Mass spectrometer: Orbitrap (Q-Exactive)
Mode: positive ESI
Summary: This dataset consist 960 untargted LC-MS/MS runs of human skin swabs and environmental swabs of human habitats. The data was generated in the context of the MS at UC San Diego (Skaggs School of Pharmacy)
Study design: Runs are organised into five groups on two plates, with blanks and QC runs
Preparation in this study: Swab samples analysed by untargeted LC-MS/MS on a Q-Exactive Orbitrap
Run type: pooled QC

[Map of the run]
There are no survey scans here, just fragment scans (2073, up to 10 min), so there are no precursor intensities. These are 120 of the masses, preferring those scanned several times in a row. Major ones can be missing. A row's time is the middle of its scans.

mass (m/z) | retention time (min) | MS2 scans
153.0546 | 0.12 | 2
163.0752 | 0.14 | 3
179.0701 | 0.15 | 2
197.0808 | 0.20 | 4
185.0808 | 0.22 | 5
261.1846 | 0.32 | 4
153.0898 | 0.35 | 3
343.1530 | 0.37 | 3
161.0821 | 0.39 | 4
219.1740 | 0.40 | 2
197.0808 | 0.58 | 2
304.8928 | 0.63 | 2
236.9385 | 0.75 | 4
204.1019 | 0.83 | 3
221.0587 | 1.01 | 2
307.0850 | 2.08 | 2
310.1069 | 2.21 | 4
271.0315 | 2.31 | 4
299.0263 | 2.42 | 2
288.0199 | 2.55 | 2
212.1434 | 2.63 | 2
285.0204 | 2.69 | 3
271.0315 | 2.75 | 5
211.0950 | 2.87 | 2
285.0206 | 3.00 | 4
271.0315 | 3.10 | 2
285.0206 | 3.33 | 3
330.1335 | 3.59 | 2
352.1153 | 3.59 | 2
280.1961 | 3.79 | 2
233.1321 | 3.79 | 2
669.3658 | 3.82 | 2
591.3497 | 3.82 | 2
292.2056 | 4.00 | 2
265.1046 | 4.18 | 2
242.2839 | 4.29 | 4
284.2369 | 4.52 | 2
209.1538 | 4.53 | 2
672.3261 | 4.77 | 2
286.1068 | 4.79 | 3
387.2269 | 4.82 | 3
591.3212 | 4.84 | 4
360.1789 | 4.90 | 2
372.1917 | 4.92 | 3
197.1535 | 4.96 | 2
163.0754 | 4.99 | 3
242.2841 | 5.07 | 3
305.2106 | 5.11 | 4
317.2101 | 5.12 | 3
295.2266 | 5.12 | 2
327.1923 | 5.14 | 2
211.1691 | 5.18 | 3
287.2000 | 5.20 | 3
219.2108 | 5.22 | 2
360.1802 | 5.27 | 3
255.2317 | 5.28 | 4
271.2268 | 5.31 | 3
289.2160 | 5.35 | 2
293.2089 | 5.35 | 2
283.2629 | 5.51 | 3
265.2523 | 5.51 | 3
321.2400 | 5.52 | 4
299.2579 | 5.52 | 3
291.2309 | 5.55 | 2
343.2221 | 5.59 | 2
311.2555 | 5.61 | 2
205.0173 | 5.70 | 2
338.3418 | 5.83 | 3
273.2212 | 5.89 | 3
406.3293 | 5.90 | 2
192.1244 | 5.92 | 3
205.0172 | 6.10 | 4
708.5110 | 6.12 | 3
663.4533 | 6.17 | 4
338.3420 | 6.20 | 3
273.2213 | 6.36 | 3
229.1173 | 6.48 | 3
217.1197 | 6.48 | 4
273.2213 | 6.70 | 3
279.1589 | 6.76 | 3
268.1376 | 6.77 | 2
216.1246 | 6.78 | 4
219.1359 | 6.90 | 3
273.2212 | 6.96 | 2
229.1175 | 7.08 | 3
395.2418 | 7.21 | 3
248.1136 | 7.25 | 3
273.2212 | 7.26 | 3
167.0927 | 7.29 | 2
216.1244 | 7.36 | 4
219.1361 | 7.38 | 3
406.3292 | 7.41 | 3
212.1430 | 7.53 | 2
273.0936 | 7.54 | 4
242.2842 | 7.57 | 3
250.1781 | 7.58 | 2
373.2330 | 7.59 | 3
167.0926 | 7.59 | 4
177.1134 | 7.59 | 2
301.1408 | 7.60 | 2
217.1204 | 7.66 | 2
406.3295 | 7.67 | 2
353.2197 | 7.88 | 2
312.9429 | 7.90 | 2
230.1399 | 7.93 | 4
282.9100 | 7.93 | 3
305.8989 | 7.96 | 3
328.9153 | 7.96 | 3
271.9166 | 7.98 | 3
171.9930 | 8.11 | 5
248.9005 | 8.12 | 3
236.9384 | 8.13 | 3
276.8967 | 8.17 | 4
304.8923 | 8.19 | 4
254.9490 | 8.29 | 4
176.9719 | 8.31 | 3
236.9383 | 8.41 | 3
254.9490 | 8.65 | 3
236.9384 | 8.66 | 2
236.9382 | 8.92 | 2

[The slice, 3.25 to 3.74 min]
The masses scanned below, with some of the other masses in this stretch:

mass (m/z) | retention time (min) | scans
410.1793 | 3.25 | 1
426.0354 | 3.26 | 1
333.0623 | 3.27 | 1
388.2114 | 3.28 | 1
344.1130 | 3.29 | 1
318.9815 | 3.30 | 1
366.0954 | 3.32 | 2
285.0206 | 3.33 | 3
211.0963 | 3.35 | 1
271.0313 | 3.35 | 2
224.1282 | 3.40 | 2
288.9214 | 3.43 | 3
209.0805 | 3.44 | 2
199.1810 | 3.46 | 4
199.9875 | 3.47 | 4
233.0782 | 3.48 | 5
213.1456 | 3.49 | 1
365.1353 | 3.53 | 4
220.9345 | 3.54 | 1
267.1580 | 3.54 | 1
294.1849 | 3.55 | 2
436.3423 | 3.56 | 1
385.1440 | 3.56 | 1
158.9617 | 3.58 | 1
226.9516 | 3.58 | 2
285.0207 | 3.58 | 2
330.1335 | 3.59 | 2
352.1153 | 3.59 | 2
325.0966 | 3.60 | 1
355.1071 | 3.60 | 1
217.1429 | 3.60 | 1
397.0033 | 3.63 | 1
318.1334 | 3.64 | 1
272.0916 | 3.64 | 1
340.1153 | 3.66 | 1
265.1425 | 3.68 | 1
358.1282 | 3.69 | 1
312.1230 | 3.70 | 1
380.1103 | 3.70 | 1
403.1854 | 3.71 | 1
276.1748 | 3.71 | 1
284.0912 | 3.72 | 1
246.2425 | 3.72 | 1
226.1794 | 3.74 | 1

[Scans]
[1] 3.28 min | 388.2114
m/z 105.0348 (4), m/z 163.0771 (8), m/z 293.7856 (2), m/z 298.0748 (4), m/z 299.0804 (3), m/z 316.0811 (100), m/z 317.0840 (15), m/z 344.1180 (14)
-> Tentative composition C22H30NO5+. A better scan would help confirm this. Much of the strong signal is not assigned to this ion.

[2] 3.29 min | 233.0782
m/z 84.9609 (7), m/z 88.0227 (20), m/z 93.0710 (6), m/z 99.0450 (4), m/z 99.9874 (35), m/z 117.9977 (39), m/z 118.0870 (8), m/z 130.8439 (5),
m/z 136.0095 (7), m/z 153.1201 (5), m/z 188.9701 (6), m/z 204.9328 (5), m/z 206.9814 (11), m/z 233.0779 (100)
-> The ion is C11H14NaO4+. This ion alone may not settle the call. Much of the strong signal is not assigned to this ion.

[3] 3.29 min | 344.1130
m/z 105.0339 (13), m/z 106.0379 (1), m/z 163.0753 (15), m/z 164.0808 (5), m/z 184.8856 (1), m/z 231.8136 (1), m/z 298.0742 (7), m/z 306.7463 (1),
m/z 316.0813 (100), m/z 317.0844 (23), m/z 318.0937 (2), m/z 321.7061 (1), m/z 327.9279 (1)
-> C18H18NO6+; most likely C18H17NO6 as [M+H]+. No structure assigned.
Assigned peaks:
  105.0339 C7H5O+
  163.0753 C10H11O2+
  316.0813 C16H14NO6+ (loss of C2H4)

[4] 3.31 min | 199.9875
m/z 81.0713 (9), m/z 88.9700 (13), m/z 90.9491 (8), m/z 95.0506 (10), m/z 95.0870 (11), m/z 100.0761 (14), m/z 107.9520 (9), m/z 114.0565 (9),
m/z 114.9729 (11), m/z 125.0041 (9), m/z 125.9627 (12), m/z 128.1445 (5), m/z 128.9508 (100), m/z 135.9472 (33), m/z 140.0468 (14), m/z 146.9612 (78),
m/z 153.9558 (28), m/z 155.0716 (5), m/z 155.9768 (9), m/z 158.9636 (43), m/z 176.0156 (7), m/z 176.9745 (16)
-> Reads as inorganic or metal-containing ion.

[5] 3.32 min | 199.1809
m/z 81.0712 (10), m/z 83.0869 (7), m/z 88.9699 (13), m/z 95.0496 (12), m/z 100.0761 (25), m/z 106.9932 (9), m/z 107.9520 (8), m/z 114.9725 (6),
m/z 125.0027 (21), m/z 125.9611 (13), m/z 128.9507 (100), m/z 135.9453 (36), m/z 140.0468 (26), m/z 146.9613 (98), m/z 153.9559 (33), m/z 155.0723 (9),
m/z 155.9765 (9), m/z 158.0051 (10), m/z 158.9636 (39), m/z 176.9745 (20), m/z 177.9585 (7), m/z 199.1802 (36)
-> Tentative composition C11H23N2O+. This spectrum alone may not be enough to confirm it. Much of the strong signal is not assigned to this ion.

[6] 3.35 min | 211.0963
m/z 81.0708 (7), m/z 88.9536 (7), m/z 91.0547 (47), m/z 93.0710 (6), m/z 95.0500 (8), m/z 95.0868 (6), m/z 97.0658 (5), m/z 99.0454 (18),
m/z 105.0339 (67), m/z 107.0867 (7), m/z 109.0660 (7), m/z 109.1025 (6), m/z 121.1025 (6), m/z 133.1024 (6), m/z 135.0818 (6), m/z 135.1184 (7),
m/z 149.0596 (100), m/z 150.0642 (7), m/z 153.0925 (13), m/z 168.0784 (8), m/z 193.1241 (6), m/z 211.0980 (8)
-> [M+H]+ of C11H14O4; best candidate, uncertain: 2-(2-Hydroxyethoxy)ethyl benzoate, O=C(OCCOCCO)c1ccccc1. Likely class: Benzene and substituted derivatives. A better scan would help confirm this.
Ranked candidates for C11H14O4 [M+H]+:
  2-(2-Hydroxyethoxy)ethyl benzoate, O=C(OCCOCCO)c1ccccc1 51%
  none of these 49%
Assigned peaks:
  81.0708 C6H9+
  91.0547 C7H7+
  93.0710 C7H9+
  95.0500 C6H7O+
  97.0658 C6H9O+
  105.0339 C7H5O+
  107.0867 C8H11+
  109.0660 C7H9O+
  133.1024 C10H13+ (loss of CH2O4)
  149.0596 C9H9O2+ (loss of C2H6O2)
  211.0980 C11H15O4+ (precursor)

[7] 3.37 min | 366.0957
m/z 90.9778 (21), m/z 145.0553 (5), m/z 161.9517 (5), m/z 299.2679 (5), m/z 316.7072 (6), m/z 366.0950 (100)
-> Appears at about the same time as scan 3, and together they fit one molecule, C18H17NO6, as [M+H]+ there and [M+Na]+ here. So this ion is probably C18H17NNaO6+.

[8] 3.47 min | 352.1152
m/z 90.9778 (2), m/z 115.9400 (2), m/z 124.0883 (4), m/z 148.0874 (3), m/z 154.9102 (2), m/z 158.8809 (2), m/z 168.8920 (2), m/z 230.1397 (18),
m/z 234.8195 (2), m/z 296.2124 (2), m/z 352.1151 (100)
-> The ion is C18H19NNaO5+. This ion alone may not settle the call.

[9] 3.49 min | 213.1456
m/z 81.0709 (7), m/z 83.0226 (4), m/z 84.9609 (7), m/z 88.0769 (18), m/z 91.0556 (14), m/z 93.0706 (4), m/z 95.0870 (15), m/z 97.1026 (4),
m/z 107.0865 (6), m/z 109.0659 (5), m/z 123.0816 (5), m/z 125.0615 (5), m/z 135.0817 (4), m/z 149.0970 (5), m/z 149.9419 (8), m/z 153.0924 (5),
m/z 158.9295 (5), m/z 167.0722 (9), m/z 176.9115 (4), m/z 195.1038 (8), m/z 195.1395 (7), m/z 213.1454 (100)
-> Not annotated.

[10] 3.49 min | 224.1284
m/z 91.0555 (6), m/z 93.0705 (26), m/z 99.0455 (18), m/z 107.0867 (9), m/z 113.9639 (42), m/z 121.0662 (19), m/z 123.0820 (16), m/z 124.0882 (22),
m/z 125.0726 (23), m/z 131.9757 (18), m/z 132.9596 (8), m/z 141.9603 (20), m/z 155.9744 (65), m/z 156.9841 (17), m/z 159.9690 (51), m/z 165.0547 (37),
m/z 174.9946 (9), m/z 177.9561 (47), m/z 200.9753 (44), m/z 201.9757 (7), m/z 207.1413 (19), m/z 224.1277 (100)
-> Tentative composition C12H18NO3+. This spectrum alone may not be enough to confirm it. Much of the strong signal is not assigned to this ion.

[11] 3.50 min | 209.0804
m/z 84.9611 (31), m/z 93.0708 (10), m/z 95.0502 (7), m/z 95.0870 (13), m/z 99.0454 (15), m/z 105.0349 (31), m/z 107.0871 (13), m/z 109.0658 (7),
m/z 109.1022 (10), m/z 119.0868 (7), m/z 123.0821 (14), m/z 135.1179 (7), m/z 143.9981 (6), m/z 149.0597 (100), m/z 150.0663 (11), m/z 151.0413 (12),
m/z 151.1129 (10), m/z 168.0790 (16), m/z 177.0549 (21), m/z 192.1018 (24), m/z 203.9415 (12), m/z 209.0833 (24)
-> C11H13O4+; most likely C11H12O4 as [M+H]+. No structure assigned.

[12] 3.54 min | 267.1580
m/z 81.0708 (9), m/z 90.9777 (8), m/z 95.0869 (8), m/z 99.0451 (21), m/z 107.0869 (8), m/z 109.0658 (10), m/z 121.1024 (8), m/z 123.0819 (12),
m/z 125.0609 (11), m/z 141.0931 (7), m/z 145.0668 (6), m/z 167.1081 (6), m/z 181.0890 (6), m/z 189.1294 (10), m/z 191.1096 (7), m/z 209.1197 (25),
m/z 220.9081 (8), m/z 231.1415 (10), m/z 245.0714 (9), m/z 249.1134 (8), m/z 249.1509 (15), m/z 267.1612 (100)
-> The ion is C15H23O4+. A better scan would help confirm this.

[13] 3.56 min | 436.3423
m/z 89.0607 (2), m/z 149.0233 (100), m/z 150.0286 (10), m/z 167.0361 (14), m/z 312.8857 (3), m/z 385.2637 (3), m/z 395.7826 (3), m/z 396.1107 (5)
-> C26H46NO4+; most likely C26H42O4 as [M+NH4]+. No structure assigned.
Ranked candidates for C26H42O4 [M+NH4]+:
  Dinonyl phthalate, CCCCCCCCCOC(=O)c1ccccc1C(=O)OCCCCCCCCC 10%
  dinonan-2-yl benzene-1,3-dicarboxylate, CCCCCCCC(C)OC(=O)c1cccc(C(=O)OC(C)CCCCCCC)c1 3%
  Di(2,6-dimethyl-4-heptyl) phthalate, CC(C)CC(CC(C)C)OC(=O)c1ccccc1C(=O)OC(CC(C)C)CC(C)C 3%
  none of these 84%
Assigned peaks:
  149.0233 C8H5O3+

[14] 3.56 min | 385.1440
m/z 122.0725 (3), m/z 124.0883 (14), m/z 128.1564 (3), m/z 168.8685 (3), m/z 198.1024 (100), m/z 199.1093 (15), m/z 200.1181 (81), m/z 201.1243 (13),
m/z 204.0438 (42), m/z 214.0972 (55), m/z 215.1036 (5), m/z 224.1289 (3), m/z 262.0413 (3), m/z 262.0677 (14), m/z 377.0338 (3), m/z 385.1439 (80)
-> C18H21N6O2S+; most likely C18H20N6O2S as [M+H]+. No structure assigned. Likely class: Benzene and substituted derivatives.
Ranked candidates for C18H20N6O2S [M+H]+:
  Cc1cc(C)nc(Nc2ccc(S(=O)(=O)Nc3nc(C)cc(C)n3)cc2)n1 (in silico) 23%
  none of these 77%
Assigned peaks:
  200.1181 C12H14N3+
  214.0972 C12H12N3O+
  215.1036 C10H11N6+
  385.1439 C18H21N6O2S+ (precursor)

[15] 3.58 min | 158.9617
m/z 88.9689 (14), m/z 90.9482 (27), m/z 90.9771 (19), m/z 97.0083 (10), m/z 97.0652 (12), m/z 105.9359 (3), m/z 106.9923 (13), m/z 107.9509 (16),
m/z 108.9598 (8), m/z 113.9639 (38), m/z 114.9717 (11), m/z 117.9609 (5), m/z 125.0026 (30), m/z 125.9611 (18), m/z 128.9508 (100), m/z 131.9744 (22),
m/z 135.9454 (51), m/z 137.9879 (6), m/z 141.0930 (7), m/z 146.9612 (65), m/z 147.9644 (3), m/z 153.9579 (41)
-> Reads as salt cluster ion.

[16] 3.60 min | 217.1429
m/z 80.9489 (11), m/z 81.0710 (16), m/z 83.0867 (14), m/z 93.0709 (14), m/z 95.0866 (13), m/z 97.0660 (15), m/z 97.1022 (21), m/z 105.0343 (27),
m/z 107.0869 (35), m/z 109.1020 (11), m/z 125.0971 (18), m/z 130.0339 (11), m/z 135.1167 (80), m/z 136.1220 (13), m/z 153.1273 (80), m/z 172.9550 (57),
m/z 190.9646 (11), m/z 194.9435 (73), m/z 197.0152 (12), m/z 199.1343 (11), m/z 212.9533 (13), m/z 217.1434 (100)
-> [M+H]+ of C11H20O4, probably Undecanedioic acid, O=C(O)CCCCCCCCCC(=O)O. Likely class: Fatty Acyls.
Ranked candidates for C11H20O4 [M+H]+:
  Undecanedioic acid, O=C(O)CCCCCCCCCC(=O)O 85%
  none of these 15%
Assigned peaks:
  81.0710 C6H9+
  93.0709 C7H9+
  95.0866 C7H11+
  97.1022 C7H13+
  105.0343 C7H5O+
  109.1020 C8H13+
  125.0971 C8H13O+ (loss of C3H8O3)
  135.1167 C10H15+
  153.1273 C10H17O+ (loss of CH2O2 + H2O)
  199.1343 C11H19O3+ (loss of H2O)
  217.1434 C11H21O4+ (precursor)

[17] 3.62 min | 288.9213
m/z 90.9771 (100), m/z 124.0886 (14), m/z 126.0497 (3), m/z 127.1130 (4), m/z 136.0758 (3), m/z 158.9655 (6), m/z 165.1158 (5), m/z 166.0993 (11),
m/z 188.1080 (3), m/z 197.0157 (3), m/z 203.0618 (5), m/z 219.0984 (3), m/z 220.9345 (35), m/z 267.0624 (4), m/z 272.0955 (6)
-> Reads as inorganic or metal-containing ion.

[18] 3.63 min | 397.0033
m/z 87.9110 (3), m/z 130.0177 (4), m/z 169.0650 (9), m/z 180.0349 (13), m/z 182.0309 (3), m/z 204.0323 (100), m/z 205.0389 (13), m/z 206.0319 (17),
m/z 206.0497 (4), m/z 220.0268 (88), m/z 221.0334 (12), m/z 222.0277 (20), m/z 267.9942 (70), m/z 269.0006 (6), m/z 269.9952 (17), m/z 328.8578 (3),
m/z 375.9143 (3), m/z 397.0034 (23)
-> C14H11Cl2N6O2S+; most likely C14H10Cl2N6O2S as [M+H]+. No structure assigned. Likely class: Benzene and substituted derivatives.
Assigned peaks:
  180.0349 C6H6N5S+
  206.0497 C8H8N5S+
  221.0334 C8H6ClN6+
  269.9952 C9H6Cl2N5O+
  397.0034 C14H11Cl2N6O2S+ (precursor)

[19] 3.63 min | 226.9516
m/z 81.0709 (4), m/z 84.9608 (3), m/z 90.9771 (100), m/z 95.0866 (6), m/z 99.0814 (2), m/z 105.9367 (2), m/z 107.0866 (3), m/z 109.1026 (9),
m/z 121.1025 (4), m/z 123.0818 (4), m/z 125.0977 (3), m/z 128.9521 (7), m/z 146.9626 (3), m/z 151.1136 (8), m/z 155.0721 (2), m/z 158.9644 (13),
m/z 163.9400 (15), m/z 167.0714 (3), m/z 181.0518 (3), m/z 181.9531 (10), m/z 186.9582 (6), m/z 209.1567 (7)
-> Reads as salt cluster ion.

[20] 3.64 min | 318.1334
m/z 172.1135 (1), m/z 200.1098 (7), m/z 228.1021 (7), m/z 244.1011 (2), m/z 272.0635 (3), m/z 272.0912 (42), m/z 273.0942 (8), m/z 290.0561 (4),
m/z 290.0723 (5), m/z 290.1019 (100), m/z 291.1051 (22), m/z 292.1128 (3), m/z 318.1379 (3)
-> C17H20NO5+; most likely C17H19NO5 as [M+H]+. No structure assigned. A better scan would help confirm this.
Ranked candidates for C17H19NO5 [M+H]+:
  COC(=O)C1C(OC(=O)c2ccccc2)CC2CCC1N2C=O 34%
  none of these 66%
Assigned peaks:
  228.1021 C14H14NO2+ (loss of C3H6O3)
  290.1019 C15H16NO5+ (loss of C2H4)
  318.1379 C17H20NO5+ (precursor)

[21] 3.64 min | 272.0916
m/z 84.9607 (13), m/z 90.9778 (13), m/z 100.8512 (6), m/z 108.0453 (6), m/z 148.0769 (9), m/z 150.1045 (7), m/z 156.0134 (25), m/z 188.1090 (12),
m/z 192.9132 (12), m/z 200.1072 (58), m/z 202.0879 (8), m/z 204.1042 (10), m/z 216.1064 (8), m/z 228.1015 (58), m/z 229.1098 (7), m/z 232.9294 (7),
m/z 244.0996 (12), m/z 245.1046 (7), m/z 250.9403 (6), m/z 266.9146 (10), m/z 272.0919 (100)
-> Tentative composition C15H14NO4+. A better scan would help confirm this.

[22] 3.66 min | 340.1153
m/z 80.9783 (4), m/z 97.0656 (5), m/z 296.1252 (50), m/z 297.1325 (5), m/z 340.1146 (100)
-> Comes out with scan 20, and the two masses fit one molecule, C17H19NO5, as [M+H]+ there and [M+Na]+ here. That would make the ion C17H19NNaO5+.
Assigned peaks:
  97.0656 C6H9O+
  296.1252 C16H19NNaO3+ (loss of CO2)
  340.1146 C17H19NNaO5+ (precursor)

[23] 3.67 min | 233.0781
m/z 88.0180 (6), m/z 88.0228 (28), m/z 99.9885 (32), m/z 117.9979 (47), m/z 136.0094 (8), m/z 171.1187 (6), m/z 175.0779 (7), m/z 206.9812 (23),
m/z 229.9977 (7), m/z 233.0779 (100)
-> The ion is C11H14NaO4+. This ion alone may not settle the call. Much of the strong signal is not assigned to this ion.

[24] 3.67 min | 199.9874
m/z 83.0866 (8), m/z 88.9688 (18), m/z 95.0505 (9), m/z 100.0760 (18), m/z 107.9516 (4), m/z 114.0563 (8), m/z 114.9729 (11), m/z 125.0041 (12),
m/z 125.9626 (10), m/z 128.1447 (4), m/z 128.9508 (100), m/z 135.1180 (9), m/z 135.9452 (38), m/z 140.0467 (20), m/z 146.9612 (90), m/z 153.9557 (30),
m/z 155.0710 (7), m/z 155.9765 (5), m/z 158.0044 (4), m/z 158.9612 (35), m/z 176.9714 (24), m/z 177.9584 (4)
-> Reads as inorganic or metal-containing ion.

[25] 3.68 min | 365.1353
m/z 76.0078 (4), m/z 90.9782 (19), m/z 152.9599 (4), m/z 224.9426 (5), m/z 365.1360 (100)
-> Tentative composition C20H22NaO5+. This ion alone may not settle the call.

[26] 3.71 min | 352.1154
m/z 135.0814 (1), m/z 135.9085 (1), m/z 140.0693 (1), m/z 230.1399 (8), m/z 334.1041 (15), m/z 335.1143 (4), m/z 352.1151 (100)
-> The ion is C18H19NNaO5+. This ion alone may not settle the call.

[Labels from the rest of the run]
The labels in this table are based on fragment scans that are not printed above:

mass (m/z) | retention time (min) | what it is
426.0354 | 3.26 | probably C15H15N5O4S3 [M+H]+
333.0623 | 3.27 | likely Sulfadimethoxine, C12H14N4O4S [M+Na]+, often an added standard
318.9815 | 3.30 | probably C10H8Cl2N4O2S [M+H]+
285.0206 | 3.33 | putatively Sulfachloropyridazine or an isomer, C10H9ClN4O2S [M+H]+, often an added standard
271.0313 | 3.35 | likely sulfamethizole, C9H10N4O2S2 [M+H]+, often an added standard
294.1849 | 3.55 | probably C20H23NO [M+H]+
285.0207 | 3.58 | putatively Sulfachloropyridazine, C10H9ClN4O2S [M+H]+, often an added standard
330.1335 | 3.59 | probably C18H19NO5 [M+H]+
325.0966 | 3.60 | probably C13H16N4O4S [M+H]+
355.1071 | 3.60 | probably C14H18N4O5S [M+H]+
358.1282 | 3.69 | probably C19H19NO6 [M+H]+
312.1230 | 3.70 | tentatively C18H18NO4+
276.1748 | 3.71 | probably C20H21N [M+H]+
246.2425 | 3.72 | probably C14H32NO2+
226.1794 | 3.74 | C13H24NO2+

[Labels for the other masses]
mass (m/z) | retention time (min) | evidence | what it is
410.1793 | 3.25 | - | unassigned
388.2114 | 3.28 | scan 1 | tentatively C22H30NO5+ (the spectrum may be mixed)
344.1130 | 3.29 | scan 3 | probably C18H17NO6 [M+H]+
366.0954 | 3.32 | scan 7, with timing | probably [M+Na]+ of the molecule that gives 344.1130 (C18H17NO6)
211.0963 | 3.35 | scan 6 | tentatively 2-(2-Hydroxyethoxy)ethyl benzoate, C11H14O4 [M+H]+, usually a lab contaminant
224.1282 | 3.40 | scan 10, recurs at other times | tentatively C12H18NO3+ (the spectrum may be mixed) (perhaps background, or a peak's tail)
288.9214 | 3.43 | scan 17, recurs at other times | probably an inorganic or metal-containing ion (perhaps background, or a peak's tail)
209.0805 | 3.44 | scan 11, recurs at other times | probably C11H12O4 [M+H]+ (perhaps background, or a peak's tail)
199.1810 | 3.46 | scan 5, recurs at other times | tentatively C11H23N2O+ (the spectrum may be mixed) (perhaps background, or a peak's tail)
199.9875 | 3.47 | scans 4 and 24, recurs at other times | probably an inorganic or metal-containing ion (perhaps background, or a peak's tail)
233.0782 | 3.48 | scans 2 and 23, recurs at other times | probably C11H14NaO4+ (the spectrum may be mixed) (perhaps background, or a peak's tail)
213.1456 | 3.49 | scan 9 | unassigned
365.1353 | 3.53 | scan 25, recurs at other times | tentatively C20H22NaO5+ (perhaps background, or a peak's tail)
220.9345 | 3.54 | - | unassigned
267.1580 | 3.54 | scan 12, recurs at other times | probably C15H23O4+ (perhaps background, or a peak's tail)
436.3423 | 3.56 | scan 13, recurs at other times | probably C26H42O4 [M+NH4]+ (perhaps background, or a peak's tail)
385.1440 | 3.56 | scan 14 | probably C18H20N6O2S [M+H]+
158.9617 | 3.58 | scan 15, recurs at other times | probably a salt cluster ion (perhaps background, or a peak's tail)
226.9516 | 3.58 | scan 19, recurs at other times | probably a salt cluster ion (perhaps background, or a peak's tail)
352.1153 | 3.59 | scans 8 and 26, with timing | probably [M+Na]+ of the molecule that gives 330.1335 (C18H19NO5)
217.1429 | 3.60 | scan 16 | likely Undecanedioic acid, C11H20O4 [M+H]+
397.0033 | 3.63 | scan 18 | probably C14H10Cl2N6O2S [M+H]+
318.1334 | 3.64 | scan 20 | probably C17H19NO5 [M+H]+
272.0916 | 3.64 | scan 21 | tentatively C15H14NO4+
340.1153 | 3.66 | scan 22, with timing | probably [M+Na]+ of the molecule that gives 318.1334 (C17H19NO5)
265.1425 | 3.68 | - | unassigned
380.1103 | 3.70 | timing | probably [M+Na]+ of the molecule that gives 358.1282 (C19H19NO6)
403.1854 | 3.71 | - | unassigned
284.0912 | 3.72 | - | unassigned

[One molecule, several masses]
- At 3.29 min, 2 masses probably come from one molecule, C18H17NO6: 344.1130 [M+H]+ and 366.0954 [M+Na]+.
- At 3.59 min, 2 masses probably come from one molecule, C18H19NO5: 330.1335 [M+H]+ and 352.1153 [M+Na]+.
- At 3.64 min, 2 masses probably come from one molecule, C17H19NO5: 318.1334 [M+H]+ and 340.1153 [M+Na]+.
- At 3.69 min, 2 masses probably come from one molecule, C19H19NO6: 358.1282 [M+H]+ and 380.1103 [M+Na]+.